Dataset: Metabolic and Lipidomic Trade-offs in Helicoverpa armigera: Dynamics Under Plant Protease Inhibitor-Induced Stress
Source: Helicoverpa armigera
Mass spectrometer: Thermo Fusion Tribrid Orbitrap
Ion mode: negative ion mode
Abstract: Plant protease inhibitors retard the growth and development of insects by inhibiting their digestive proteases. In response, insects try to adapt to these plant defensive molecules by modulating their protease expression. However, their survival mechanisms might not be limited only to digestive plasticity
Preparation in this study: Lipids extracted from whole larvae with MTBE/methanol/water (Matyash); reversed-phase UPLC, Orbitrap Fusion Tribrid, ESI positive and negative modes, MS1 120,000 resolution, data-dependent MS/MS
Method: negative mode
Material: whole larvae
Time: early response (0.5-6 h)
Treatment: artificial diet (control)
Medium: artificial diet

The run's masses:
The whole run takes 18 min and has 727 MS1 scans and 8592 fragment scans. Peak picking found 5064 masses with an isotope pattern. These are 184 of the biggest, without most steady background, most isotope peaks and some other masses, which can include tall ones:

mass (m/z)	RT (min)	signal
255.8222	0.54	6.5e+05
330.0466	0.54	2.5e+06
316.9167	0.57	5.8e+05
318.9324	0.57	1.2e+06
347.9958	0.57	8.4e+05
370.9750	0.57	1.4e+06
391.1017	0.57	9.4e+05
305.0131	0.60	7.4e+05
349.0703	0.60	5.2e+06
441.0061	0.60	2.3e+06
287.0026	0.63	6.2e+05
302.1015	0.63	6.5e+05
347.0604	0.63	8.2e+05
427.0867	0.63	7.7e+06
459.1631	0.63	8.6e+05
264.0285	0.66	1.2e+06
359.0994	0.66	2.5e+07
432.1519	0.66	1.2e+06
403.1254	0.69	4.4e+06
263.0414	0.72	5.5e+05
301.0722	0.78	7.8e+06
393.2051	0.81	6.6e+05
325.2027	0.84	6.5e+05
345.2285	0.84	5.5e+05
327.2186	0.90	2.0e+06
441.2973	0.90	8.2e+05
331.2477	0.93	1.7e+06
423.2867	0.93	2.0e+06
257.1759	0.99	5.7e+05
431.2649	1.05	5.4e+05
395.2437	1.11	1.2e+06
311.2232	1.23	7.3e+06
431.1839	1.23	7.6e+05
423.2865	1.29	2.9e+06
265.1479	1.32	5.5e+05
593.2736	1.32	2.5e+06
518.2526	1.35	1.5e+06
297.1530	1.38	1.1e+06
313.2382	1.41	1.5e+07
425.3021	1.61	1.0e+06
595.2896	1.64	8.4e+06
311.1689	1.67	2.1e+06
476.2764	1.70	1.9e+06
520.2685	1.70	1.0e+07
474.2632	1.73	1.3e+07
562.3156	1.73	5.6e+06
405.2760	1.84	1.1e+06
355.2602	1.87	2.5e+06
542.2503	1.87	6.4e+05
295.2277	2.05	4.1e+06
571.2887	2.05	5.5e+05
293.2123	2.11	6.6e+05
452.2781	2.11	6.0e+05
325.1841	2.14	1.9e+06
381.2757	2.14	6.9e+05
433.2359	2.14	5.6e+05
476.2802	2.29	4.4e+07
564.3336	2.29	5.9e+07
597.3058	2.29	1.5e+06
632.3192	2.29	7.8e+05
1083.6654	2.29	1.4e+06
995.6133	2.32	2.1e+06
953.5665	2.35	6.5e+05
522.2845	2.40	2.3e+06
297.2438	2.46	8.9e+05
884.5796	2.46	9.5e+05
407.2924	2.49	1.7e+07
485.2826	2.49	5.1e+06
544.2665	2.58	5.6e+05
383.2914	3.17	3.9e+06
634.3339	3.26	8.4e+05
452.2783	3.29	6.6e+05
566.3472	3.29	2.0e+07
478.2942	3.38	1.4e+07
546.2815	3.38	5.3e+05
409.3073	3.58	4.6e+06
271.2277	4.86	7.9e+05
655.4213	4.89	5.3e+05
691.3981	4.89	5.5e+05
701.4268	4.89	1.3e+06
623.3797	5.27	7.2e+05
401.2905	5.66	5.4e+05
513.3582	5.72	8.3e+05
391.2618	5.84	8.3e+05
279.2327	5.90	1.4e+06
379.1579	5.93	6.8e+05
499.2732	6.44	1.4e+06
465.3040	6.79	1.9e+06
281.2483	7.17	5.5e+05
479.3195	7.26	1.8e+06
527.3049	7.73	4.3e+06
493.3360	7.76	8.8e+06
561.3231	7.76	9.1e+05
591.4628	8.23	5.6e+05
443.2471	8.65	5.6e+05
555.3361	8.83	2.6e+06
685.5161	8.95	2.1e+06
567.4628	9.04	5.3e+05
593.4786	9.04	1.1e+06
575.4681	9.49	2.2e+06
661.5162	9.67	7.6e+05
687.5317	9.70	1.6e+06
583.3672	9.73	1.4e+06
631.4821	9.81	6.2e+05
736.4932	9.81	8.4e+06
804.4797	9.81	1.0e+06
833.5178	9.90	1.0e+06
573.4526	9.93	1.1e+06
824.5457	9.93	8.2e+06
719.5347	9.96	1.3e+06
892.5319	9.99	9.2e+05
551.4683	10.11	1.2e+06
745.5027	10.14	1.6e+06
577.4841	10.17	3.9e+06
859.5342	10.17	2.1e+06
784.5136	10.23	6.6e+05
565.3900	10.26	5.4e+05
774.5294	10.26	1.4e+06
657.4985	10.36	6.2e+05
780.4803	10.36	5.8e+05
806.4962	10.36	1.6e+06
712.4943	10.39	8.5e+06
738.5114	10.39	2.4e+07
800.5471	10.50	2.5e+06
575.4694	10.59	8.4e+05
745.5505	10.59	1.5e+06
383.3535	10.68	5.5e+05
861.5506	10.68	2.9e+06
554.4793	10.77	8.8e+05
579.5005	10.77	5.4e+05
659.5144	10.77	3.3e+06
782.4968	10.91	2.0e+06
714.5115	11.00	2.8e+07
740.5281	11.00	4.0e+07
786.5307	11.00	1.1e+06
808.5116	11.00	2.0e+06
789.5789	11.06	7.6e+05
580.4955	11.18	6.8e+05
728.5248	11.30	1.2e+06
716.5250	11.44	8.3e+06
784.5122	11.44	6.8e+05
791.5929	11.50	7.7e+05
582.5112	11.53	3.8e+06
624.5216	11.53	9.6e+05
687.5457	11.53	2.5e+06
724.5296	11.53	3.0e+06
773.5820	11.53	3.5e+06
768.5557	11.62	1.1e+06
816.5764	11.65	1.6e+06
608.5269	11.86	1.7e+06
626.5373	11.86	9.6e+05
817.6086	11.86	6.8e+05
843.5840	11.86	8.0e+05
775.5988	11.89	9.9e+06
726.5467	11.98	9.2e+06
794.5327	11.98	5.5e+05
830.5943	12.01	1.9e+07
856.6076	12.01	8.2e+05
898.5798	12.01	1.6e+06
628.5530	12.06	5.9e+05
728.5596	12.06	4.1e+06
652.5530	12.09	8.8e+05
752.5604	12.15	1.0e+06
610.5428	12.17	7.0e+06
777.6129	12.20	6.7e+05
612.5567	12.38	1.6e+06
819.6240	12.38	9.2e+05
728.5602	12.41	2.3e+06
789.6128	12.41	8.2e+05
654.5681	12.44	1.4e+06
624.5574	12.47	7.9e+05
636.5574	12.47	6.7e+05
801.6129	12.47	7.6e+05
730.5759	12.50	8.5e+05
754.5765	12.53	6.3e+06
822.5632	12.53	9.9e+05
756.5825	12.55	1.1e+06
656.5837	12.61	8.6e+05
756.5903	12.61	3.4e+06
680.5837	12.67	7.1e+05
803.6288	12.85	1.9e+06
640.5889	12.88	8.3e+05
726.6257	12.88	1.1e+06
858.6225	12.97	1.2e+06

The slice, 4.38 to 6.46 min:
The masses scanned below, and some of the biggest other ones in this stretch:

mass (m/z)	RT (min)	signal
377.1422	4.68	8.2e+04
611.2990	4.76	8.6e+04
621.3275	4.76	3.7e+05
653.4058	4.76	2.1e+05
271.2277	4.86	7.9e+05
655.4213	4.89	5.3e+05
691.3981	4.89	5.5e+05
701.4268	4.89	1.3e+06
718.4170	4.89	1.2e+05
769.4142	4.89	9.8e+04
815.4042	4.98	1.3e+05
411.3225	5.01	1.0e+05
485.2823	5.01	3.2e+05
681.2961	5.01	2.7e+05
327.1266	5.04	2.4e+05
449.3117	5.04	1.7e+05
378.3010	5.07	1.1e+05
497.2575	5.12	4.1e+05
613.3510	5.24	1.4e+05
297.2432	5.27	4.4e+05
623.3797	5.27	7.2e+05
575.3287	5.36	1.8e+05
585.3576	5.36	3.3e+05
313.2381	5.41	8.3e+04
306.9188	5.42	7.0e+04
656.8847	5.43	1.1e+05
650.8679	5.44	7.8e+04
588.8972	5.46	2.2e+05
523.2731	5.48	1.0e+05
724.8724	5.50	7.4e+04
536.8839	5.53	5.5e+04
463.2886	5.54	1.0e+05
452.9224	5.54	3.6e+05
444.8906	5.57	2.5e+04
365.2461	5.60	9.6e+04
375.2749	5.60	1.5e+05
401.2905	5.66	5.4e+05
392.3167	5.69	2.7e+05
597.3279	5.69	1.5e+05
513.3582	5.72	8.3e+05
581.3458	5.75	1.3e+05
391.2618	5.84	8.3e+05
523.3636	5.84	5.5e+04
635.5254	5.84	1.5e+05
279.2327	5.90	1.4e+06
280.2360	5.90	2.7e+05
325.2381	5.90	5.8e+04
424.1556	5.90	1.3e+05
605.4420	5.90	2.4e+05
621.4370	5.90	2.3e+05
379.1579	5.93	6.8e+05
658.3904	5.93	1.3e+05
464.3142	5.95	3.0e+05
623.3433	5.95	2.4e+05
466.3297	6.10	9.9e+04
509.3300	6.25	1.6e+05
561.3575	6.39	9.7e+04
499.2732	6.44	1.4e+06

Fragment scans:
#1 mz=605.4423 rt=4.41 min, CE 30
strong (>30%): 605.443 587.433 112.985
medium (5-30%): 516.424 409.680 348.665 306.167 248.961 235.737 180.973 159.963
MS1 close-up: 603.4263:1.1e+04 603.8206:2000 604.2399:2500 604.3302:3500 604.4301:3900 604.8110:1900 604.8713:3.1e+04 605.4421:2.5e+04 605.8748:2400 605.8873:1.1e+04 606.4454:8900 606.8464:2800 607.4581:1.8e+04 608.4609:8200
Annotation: Tentative composition C36H61O7-. Some main peaks are unassigned, so the spectrum may be mixed. The spectrum may be mixed.

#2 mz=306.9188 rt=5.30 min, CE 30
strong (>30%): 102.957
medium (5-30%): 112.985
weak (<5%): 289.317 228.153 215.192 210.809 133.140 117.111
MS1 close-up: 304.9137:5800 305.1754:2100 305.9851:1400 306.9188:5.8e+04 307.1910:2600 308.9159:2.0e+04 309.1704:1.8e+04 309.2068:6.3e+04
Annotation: Likely inorganic or metal-containing ion.

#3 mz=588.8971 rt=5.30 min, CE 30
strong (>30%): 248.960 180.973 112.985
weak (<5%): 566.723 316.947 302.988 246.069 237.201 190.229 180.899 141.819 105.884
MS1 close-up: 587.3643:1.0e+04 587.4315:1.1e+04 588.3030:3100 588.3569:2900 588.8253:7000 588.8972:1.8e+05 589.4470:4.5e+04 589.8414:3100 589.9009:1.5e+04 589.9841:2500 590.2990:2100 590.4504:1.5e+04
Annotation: Likely inorganic or metal-containing ion.

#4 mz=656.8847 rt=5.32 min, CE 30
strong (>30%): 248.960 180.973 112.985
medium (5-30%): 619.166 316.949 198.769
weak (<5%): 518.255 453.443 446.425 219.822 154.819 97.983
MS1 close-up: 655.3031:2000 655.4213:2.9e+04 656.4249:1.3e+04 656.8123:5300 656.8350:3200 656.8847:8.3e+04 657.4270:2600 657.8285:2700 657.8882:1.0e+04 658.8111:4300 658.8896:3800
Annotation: Likely inorganic or metal-containing ion.

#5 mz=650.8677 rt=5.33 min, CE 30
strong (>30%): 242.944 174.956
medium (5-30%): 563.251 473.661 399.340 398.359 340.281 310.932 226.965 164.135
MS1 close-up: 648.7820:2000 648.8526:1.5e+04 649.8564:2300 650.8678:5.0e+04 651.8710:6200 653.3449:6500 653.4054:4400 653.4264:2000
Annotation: Likely inorganic or metal-containing ion. A better scan would help confirm this.

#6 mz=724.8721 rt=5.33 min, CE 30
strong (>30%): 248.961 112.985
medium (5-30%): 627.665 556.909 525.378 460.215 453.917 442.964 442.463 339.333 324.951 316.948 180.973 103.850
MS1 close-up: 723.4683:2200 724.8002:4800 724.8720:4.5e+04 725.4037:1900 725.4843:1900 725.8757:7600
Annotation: Probably not a sample metabolite as such: salt cluster ion, C11H7O18F6Na8-.

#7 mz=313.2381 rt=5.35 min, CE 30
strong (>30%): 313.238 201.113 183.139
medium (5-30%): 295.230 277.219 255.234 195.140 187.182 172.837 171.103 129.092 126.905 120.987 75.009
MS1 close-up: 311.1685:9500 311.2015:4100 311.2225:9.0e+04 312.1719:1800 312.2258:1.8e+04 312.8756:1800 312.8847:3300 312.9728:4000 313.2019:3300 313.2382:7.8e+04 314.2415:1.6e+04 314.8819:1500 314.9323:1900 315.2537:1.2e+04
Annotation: Probably FA 18:1;O2, C18H34O4, as [M-H]-.
Peak formulas, by exact mass: 313.238 = C18H33O4- (precursor) | 255.234 = C16H31O2- (loss of C2H2O2) | 201.113 = C10H17O4- (loss of C8H16) | 195.140 = C12H19O2- (loss of C6H14O2) | 183.139 = C11H19O2- (loss of C7H14O2) | 171.103 = C9H15O3- (loss of C9H18O) | 129.092 = C7H13O2- (loss of C11H20O2) | 75.009 = C2H3O3-

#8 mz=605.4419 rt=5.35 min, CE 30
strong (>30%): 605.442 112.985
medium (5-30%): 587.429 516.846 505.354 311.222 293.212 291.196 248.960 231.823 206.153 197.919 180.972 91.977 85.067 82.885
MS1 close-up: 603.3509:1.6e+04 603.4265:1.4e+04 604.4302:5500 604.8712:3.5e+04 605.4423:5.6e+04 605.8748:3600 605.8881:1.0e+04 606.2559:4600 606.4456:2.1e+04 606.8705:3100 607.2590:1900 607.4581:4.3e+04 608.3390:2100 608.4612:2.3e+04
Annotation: Tentative composition C36H61O7-.

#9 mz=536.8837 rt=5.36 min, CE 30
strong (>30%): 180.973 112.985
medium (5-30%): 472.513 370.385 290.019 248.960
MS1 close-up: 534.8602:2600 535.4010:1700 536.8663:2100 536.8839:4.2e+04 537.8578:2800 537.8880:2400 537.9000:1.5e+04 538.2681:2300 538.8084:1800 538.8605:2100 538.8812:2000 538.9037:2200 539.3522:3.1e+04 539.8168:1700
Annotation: Likely inorganic or metal-containing ion.

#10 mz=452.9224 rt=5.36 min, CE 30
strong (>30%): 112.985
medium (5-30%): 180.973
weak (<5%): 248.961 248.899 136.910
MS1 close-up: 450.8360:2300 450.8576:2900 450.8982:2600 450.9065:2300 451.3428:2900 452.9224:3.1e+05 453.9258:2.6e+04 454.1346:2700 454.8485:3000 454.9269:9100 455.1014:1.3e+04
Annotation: Likely inorganic or metal-containing ion.

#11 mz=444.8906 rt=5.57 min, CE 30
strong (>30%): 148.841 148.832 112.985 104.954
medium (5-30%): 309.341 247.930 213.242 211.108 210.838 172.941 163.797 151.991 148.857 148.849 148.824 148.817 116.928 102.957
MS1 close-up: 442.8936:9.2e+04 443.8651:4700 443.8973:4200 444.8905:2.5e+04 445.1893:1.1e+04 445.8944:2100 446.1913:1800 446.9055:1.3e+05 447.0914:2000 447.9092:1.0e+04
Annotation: Likely inorganic or metal-containing ion.

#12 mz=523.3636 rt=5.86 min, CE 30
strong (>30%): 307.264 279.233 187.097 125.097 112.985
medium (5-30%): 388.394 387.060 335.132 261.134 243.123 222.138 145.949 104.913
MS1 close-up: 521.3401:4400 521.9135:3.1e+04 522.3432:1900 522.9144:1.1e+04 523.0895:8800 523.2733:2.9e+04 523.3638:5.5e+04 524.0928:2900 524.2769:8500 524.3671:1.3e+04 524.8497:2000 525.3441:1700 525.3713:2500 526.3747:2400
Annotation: Tentative composition C30H51O7-.
Peak formulas, by exact mass: 307.264 = C20H35O2- | 279.233 = C18H31O2- | 261.134 = C12H21O6- | 243.123 = C12H19O5- | 187.097 = C9H15O4- | 125.097 = C8H13O-

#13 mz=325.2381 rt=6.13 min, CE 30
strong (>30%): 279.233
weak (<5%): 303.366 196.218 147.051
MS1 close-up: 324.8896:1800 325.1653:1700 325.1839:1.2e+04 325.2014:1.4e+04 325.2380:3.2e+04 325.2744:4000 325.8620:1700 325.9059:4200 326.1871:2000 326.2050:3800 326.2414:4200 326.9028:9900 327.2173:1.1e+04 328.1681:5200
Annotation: Ion formula C19H33O4-; adduct and structure open.
Peak formulas, by exact mass: 279.233 = C18H31O2- (loss of CH2O2)

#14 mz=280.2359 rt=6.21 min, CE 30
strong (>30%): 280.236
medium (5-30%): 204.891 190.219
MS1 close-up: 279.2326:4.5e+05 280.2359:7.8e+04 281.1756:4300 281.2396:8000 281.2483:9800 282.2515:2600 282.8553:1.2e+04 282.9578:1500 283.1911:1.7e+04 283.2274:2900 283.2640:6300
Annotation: Tentative composition C18H31O2-. What was isolated is the M+1 isotope of that ion.

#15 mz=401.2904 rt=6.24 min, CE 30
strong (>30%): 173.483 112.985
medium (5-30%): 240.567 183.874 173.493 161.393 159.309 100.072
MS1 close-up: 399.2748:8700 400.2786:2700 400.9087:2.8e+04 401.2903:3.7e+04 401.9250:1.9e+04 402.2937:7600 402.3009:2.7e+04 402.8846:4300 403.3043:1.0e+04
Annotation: Tentative composition C22H41O6-. Some main peaks are unassigned, so the spectrum may be mixed.

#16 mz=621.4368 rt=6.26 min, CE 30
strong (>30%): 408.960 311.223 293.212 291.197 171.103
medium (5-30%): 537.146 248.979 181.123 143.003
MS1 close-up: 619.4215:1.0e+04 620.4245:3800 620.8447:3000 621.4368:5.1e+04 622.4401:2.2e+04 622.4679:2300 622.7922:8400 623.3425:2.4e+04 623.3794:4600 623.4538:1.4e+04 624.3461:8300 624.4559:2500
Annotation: Ion formula C36H61O8-; adduct and structure open.
Peak formulas, by exact mass: 311.223 = C18H31O4- | 293.212 = C18H29O3- | 291.197 = C18H27O3- | 181.123 = C11H17O2- | 171.103 = C9H15O3-

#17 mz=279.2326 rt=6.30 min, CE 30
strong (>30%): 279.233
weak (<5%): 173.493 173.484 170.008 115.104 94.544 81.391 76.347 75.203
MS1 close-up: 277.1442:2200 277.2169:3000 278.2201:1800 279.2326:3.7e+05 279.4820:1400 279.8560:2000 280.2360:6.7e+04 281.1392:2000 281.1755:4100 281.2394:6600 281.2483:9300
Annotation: Tentative composition C18H31O2-. A better scan would help confirm this.

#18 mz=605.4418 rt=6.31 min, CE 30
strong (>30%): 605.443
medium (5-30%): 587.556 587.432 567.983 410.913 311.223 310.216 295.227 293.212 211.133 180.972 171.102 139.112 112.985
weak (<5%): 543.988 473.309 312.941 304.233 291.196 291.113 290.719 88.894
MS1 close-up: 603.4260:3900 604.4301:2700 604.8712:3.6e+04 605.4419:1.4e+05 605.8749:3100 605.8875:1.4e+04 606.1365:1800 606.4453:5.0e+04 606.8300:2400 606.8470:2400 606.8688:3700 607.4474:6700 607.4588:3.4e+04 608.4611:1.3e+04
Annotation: Tentative composition C36H61O7-.
Chance of each structure for C36H62O7 [M-H]-: CCCCCC1OC1CC=CCCCCCCC(OC(=O)CCCCCCCC1OC1CC1OC1CCCCC)C(=O)O (in silico) (7%) | CCCCCC1OC1CC=CCCCCCCC(OC(CCCCCCC=CCC1OC1CCCCC)C(=O)O)C(=O)O (in silico) (4%) | other (89%)
Peak formulas, by exact mass: 605.443 = C36H61O7- (precursor) | 587.432 = C36H59O6- (loss of H2O) | 311.223 = C18H31O4- | 295.227 = C18H31O3- | 293.212 = C18H29O3- | 291.196 = C18H27O3- | 211.133 = C12H19O3- | 171.102 = C9H15O3- | 139.112 = C9H15O-

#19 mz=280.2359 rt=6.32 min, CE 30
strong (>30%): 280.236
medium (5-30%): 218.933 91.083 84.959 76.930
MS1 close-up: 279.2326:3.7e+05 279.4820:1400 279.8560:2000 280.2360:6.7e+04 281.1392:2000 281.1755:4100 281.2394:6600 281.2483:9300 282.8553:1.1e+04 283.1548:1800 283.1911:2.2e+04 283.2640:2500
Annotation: Tentative composition C18H31O2-. What was isolated is the M+1 isotope of that ion.

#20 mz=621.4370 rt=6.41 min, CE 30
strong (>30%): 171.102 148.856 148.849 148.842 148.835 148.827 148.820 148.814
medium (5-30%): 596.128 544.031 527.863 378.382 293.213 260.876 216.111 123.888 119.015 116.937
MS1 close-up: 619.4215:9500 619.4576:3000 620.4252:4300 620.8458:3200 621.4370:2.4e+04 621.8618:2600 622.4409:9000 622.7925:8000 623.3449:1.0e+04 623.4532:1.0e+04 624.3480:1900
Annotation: Ion formula C36H61O8-; adduct and structure open. A better scan would help confirm this. Some main peaks are unassigned, so the spectrum may be mixed.

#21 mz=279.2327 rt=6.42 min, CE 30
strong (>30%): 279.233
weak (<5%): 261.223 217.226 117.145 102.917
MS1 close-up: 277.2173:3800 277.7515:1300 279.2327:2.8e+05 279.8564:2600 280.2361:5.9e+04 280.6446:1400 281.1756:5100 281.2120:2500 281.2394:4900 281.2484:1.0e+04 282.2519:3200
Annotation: Ion formula C18H31O2-; adduct and structure open. May be an in-source fragment.

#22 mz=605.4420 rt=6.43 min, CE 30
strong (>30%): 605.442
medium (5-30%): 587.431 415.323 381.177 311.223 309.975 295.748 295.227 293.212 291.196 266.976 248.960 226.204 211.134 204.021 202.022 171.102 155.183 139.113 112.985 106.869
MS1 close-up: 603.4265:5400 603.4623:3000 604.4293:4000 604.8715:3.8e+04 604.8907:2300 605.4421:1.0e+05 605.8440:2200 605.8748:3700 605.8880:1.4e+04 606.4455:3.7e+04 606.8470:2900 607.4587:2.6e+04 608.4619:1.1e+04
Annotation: Tentative composition C36H61O7-.
Chance of each structure for C36H62O7 [M-H]-: CCCCCC1OC1CC=CCCCCCCC(OC(=O)CCCCCCCC1OC1CC1OC1CCCCC)C(=O)O (in silico) (7%) | CCCCCC1OC1CC=CCCCCCCC(OC(CCCCCCC=CCC1OC1CCCCC)C(=O)O)C(=O)O (in silico) (4%) | other (89%)
Peak formulas, by exact mass: 605.442 = C36H61O7- (precursor) | 587.431 = C36H59O6- (loss of H2O) | 415.323 = C27H43O3- (loss of C9H18O4) | 311.223 = C18H31O4- | 295.227 = C18H31O3- | 293.212 = C18H29O3- | 291.196 = C18H27O3- | 211.134 = C12H19O3- | 171.102 = C9H15O3- | 139.113 = C9H15O-

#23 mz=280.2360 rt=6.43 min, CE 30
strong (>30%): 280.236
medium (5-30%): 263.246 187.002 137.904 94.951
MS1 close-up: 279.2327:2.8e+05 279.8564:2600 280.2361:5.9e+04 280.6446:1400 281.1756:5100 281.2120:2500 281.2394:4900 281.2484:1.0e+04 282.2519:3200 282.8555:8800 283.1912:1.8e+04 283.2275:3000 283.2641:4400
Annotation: Ion formula C18H31O2-; adduct and structure open. What was isolated is the M+1 isotope of that ion.

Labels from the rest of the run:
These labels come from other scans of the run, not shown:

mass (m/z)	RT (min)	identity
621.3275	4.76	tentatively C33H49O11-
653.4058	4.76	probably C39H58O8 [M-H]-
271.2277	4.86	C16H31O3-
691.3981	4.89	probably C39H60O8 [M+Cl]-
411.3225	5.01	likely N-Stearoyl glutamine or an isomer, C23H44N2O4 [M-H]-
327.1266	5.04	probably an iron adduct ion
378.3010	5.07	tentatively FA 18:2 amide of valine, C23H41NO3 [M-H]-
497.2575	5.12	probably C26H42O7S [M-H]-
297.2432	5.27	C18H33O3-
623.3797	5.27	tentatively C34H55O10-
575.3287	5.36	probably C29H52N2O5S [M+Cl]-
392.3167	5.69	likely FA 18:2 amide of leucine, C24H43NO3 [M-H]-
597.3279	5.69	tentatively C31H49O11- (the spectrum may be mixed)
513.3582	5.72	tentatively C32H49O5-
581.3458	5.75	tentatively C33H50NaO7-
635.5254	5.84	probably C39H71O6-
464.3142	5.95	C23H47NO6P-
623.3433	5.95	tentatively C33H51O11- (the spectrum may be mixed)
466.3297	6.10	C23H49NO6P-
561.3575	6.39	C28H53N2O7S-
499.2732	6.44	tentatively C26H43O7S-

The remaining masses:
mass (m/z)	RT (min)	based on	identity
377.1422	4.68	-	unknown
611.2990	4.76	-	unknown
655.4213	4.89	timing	probably [M-H]- of the molecule that gives 691.3981 (C39H60O8)
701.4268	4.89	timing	probably [M+HCOO]- of the molecule that gives 691.3981 (C39H60O8)
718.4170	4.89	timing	probably [M+NO3]- of the molecule that gives 691.3981 (C39H60O8)
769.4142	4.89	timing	probably [M+CF3COO]- of the molecule that gives 691.3981 (C39H60O8)
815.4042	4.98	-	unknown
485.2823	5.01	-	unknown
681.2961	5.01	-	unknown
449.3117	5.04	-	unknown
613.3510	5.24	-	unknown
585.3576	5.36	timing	probably [M+HCOO]- of the molecule that gives 575.3287 (C29H52N2O5S)
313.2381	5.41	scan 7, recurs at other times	likely FA 18:1;O2, C18H34O4 [M-H]- (perhaps background, or a peak's tail)
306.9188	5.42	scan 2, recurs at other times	probably an inorganic or metal-containing ion (perhaps background, or a peak's tail)
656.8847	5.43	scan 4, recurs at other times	probably an inorganic or metal-containing ion (perhaps background, or a peak's tail)
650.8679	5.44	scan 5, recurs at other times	probably an inorganic or metal-containing ion (perhaps background, or a peak's tail)
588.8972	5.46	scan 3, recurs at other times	probably an inorganic or metal-containing ion (perhaps background, or a peak's tail)
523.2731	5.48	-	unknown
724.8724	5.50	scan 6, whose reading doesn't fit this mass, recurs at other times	unknown (perhaps background, or a peak's tail)
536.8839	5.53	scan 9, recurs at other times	probably an inorganic or metal-containing ion (perhaps background, or a peak's tail)
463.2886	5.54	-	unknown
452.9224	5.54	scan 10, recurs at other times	probably an inorganic or metal-containing ion (perhaps background, or a peak's tail)
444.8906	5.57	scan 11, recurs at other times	probably an inorganic or metal-containing ion (perhaps background, or a peak's tail)
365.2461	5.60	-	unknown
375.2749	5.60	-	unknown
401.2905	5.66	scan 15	tentatively C22H41O6- (the spectrum may be mixed)
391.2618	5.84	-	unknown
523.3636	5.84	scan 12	tentatively C30H51O7-
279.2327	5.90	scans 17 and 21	tentatively C18H31O2-
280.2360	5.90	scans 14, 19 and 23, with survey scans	probably an isotope peak of 279.2327
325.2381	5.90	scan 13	C19H33O4-
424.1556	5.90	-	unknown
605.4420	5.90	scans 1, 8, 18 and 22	tentatively C36H61O7- (the spectrum may be mixed)
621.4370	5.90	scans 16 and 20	C36H61O8-
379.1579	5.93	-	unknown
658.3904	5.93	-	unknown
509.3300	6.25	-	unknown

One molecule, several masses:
- At 4.89 min, 5 masses probably come from one molecule, C39H60O8: 691.3981 [M+Cl]-, 655.4213 [M-H]-, 701.4268 [M+HCOO]-, 718.4170 [M+NO3]- and 769.4142 [M+CF3COO]-.
- At 5.36 min, 2 masses probably come from one molecule, C29H52N2O5S: 575.3287 [M+Cl]- and 585.3576 [M+HCOO]-.